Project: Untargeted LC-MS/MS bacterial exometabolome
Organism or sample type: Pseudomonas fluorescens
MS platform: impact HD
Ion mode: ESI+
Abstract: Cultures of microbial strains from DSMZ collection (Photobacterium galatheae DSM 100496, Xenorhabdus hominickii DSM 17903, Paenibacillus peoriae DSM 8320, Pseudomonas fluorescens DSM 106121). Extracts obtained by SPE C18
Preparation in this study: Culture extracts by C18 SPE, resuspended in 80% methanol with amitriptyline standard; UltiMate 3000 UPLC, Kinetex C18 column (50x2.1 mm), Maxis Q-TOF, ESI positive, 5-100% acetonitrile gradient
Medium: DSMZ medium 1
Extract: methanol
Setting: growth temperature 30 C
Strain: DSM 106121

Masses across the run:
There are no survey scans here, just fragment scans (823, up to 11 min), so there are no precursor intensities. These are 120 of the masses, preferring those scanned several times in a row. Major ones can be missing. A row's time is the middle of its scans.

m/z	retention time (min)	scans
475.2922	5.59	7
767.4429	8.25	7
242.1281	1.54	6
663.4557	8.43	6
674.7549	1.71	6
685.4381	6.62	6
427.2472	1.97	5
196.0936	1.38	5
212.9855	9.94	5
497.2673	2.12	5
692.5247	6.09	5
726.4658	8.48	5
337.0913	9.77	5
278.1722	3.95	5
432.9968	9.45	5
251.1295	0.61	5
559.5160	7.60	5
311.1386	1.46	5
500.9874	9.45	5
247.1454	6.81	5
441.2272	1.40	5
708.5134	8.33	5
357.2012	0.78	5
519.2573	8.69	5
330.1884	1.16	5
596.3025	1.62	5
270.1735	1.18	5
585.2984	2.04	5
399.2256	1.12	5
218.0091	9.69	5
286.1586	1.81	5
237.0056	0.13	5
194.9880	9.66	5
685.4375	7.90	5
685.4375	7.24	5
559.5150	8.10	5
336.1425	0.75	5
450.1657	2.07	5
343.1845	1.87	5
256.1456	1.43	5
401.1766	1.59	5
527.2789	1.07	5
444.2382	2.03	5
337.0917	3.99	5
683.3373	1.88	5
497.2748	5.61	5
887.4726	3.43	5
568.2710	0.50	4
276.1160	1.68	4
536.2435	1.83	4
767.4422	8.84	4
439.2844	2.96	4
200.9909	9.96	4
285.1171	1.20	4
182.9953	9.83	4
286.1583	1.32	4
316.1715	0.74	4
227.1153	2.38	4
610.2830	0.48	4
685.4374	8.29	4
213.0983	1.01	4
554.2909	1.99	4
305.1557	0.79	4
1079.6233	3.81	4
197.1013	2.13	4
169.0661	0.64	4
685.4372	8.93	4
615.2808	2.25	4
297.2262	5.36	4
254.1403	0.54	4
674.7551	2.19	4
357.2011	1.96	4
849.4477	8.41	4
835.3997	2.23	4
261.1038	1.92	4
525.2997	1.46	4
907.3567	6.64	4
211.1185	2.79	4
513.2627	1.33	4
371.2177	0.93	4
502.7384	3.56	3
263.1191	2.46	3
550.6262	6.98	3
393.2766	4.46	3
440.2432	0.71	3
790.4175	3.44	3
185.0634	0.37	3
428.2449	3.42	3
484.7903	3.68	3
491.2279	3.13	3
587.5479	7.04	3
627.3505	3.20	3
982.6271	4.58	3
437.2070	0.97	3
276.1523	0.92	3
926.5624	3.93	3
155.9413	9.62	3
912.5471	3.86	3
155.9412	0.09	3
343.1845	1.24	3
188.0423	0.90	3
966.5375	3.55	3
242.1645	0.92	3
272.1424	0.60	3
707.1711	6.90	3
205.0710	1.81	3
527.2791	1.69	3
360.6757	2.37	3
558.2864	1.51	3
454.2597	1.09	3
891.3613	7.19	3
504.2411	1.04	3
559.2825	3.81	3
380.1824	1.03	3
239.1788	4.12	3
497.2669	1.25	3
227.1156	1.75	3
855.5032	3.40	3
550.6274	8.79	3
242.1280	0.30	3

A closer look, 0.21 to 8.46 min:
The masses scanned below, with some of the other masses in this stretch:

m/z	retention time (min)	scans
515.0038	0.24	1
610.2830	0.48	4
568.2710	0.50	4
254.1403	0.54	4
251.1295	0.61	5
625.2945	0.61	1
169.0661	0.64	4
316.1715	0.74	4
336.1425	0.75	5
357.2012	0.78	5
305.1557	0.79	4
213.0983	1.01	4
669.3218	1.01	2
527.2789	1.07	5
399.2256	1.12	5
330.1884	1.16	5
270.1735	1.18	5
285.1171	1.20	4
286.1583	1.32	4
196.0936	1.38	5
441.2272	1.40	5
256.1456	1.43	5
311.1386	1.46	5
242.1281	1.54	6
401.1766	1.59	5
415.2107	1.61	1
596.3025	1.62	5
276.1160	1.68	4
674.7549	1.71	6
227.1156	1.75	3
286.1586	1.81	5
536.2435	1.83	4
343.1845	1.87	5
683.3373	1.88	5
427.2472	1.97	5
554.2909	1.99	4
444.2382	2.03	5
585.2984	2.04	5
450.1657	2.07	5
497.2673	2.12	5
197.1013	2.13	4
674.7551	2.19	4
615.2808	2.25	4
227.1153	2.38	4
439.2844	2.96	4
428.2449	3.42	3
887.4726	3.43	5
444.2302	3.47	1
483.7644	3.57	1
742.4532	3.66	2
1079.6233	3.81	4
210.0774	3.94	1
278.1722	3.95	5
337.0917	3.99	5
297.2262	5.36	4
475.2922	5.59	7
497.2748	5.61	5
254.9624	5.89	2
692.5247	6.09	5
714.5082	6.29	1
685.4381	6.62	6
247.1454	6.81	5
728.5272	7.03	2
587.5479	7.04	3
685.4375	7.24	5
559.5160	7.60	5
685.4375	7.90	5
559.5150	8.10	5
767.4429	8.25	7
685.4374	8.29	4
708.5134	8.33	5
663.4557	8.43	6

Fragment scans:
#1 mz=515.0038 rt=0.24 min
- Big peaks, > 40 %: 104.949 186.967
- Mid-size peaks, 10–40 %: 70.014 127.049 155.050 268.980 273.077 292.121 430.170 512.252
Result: Likely inorganic or metal-containing ion. This scan alone may not settle the call.

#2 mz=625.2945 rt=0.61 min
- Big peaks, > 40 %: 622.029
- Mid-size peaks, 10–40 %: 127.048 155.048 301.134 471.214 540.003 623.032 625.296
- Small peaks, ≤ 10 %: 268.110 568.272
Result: Ion formula probably C29H42N6NaO8+. The call may need more than this one scan. Some main peaks are unassigned, so the spectrum may be mixed.

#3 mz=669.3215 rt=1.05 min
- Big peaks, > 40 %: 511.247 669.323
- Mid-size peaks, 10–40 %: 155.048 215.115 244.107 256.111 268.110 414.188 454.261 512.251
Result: Unassigned.

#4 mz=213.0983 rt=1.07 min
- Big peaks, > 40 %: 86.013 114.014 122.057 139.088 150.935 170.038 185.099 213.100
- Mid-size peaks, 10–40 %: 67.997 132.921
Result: No confident match or formula.

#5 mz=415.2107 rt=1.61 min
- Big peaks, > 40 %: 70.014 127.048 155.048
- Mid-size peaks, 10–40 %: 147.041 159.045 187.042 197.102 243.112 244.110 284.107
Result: Unassigned.

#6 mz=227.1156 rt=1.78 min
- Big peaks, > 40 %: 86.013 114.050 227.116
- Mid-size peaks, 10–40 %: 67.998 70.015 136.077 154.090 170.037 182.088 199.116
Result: Fragments with one fitting formula: 136.077 C8H10NO+. Possible markers: 136.077 (tyrosine immonium).

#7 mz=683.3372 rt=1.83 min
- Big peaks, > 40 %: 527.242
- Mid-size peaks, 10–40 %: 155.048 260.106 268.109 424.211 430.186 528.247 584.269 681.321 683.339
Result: Formula candidates: C40H47N2O8+, score 0.33.

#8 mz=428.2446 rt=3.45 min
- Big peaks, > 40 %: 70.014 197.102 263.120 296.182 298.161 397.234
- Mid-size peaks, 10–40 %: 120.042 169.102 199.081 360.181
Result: Losses from the precursor: C5H8 to 360.181. Fragments with one fitting formula: 169.102 C13H13+.

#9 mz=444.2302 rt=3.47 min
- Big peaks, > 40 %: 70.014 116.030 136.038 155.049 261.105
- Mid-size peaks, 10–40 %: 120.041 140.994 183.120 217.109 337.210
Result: No confident match or formula.

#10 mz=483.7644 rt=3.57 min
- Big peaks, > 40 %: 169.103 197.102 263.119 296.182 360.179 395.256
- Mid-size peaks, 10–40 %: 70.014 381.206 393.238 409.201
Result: Not annotated.

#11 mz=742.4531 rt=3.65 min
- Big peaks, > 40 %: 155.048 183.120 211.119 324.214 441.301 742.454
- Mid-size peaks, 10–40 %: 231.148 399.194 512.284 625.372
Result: Ion formula probably C38H60N7O8+. The call may need more than this one scan.
Chance of each structure for C38H59N7O8 [M+H]+: CCC(C)C(NC(=O)C(NC(=O)C1CCCN1C(=O)C(Cc1ccccc1)NC(=O)C1CCCN1C(=O)CN)C(C)CC)C(=O)NC(C(=O)O)C(C)C, p=0.11; CCC(C)C(NC(=O)C1CCCN1C(=O)C(Cc1ccccc1)NC(=O)C1CCCN1C(=O)CN)C(=O)NC(CC(C)C)C(=O)NC(C(=O)O)C(C)C, p=0.06; not listed, p=0.83
Peak formulas, by exact mass: 742.454 = C38H60N7O8+ precursor; 155.048 = C11H7O+

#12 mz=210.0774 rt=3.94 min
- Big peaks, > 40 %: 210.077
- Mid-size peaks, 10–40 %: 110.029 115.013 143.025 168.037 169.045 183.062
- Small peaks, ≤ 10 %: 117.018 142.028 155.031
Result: Unassigned.

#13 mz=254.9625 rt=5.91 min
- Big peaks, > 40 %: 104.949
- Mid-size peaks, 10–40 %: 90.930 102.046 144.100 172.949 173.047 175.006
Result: Likely inorganic or metal-containing ion.

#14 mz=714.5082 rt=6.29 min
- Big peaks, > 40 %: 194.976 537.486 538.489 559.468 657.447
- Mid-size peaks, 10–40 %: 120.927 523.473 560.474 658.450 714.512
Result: Ion C37H74NNaO8P+, likely [M+Na]+ of C37H74NO8P; structure open.
Chance of each structure for C37H74NO8P [M+Na]+: CCCCCCCCCCCCCCCC(=O)OC(COC(=O)CCCCCCCCCCCCCC)COP(=O)(O)OCCNC, p=0.15; CCCCCCCCCCCCCCCC(=O)OCC(COP(=O)(O)OCCNC)OC(=O)CCCCCCCCCCCCCC, p=0.14; not listed, p=0.71
Peak formulas, by exact mass: 714.512 = C37H74NNaO8P+ precursor; 657.447 = C34H67NaO8P+ (loss of C3H7N)

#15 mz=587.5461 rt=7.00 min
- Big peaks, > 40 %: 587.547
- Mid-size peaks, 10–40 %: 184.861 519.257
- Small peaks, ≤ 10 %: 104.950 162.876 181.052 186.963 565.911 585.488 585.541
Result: Likely inorganic or metal-containing ion. This scan alone may not settle the call.

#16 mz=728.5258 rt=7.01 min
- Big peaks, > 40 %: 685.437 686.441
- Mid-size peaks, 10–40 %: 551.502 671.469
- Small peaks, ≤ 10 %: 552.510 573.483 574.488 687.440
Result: Ion formula probably C38H76NNaO8P+. This ion alone may not settle the call. Some main peaks are unassigned, so the spectrum may be mixed.

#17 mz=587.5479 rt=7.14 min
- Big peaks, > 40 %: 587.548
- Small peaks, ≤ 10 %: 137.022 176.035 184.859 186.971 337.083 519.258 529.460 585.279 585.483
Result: Likely inorganic or metal-containing ion. This scan alone may not settle the call.

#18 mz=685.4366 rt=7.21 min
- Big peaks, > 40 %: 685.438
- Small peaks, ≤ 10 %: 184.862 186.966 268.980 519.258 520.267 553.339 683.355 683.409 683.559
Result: Ion formula probably C42H63NaO4P+. This ion alone may not settle the call.

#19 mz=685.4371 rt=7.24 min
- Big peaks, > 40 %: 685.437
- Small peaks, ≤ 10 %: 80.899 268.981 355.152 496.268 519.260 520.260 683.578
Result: [M+Na]+ of C42H63O4P; best candidate, uncertain: Tris(2,4-di-tert-butylphenyl)phosphate, CC(C)(C)c1ccc(OP(=O)(Oc2ccc(C(C)(C)C)cc2C(C)(C)C)Oc2ccc(C(C)(C)C)cc2C(C)(C)C)c(C(C)(C)C)c1. This ion alone may not settle the call.
Peak formulas, by exact mass: 685.437 = C42H63NaO4P+ precursor; 519.260 = C30H41NaO4P+

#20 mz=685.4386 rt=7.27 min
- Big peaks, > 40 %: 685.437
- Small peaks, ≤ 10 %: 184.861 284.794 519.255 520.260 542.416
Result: Ion formula probably C42H63NaO4P+. This ion alone may not settle the call.

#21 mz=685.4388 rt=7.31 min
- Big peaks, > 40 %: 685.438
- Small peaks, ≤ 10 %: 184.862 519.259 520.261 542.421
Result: Ion formula probably C42H63NaO4P+. This ion alone may not settle the call.
Peak formulas, by exact mass: 685.438 = C42H63NaO4P+ precursor; 519.259 = C30H41NaO4P+

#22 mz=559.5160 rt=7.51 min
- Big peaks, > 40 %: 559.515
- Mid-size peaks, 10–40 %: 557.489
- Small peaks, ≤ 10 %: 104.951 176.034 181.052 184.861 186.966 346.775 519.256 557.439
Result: Likely inorganic or metal-containing ion. This scan alone may not settle the call.

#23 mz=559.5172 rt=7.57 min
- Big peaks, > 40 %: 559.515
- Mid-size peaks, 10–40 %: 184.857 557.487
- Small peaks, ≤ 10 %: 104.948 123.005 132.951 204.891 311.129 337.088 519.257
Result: Likely inorganic or metal-containing ion. This scan alone may not settle the call.

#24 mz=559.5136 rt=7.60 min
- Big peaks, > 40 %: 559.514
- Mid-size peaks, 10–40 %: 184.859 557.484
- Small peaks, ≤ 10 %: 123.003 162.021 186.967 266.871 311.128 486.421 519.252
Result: Likely inorganic or metal-containing ion. This scan alone may not settle the call.

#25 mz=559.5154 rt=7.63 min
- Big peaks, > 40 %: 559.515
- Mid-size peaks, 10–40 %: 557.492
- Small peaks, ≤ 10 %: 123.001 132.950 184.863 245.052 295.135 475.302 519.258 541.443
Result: Likely inorganic or metal-containing ion. This scan alone may not settle the call.

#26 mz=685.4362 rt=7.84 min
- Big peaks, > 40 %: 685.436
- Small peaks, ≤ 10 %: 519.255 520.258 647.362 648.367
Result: Ion formula probably C42H63NaO4P+. This ion alone may not settle the call.

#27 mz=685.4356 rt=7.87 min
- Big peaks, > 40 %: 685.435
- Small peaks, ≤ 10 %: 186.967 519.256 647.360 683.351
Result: Ion formula probably C42H63NaO4P+. This ion alone may not settle the call.

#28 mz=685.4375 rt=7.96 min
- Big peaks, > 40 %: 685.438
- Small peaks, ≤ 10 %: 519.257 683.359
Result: Ion formula probably C42H63NaO4P+. This ion alone may not settle the call.

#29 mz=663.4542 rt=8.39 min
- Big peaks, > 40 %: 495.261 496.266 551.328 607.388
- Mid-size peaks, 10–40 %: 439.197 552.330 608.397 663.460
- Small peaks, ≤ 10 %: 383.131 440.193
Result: Ion formula probably C42H64O4P+. This ion alone may not settle the call.

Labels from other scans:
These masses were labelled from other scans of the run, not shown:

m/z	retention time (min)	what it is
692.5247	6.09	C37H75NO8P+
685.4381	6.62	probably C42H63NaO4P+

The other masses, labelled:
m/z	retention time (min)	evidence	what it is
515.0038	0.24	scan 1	probably an inorganic or metal-containing ion
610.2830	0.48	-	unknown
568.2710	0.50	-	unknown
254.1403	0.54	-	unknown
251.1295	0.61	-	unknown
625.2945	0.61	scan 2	tentatively C29H42N6NaO8+ (the spectrum may be mixed)
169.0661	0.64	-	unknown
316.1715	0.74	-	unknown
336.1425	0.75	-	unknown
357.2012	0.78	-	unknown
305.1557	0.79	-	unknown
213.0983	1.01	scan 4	unknown
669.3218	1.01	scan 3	unknown
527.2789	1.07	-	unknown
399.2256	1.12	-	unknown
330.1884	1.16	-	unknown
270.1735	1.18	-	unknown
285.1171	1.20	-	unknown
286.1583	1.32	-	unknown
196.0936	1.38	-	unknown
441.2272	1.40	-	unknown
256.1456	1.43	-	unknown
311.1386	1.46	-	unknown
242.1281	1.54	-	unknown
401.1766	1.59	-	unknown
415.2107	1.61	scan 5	unknown
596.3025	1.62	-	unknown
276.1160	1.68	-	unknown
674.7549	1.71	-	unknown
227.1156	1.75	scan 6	unknown
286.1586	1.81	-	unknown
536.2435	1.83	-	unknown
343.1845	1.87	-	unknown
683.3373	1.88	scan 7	unknown
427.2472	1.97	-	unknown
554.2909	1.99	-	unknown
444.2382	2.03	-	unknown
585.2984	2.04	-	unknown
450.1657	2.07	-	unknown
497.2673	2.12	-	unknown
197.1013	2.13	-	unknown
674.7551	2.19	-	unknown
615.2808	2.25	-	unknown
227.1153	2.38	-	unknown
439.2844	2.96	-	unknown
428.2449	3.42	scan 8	unknown
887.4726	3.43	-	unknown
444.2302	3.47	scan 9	unknown
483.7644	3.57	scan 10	unknown
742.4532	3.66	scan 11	tentatively C38H60N7O8+
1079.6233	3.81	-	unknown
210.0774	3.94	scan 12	unknown
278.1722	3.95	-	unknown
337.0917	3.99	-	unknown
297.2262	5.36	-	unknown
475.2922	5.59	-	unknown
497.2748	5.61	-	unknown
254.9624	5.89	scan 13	probably an inorganic or metal-containing ion
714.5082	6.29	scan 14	probably C37H74NO8P [M+Na]+
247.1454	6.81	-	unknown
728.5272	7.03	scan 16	tentatively C38H76NNaO8P+ (the spectrum may be mixed)
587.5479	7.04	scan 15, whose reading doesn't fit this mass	unknown
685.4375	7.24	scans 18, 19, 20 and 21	tentatively Tris(2,4-di-tert-butylphenyl)phosphate, C42H63O4P [M+Na]+, usually a lab contaminant
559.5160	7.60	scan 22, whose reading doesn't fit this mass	unknown
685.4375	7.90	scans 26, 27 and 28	tentatively C42H63NaO4P+
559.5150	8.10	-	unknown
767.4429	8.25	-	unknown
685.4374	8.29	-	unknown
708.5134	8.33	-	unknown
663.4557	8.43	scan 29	tentatively C42H64O4P+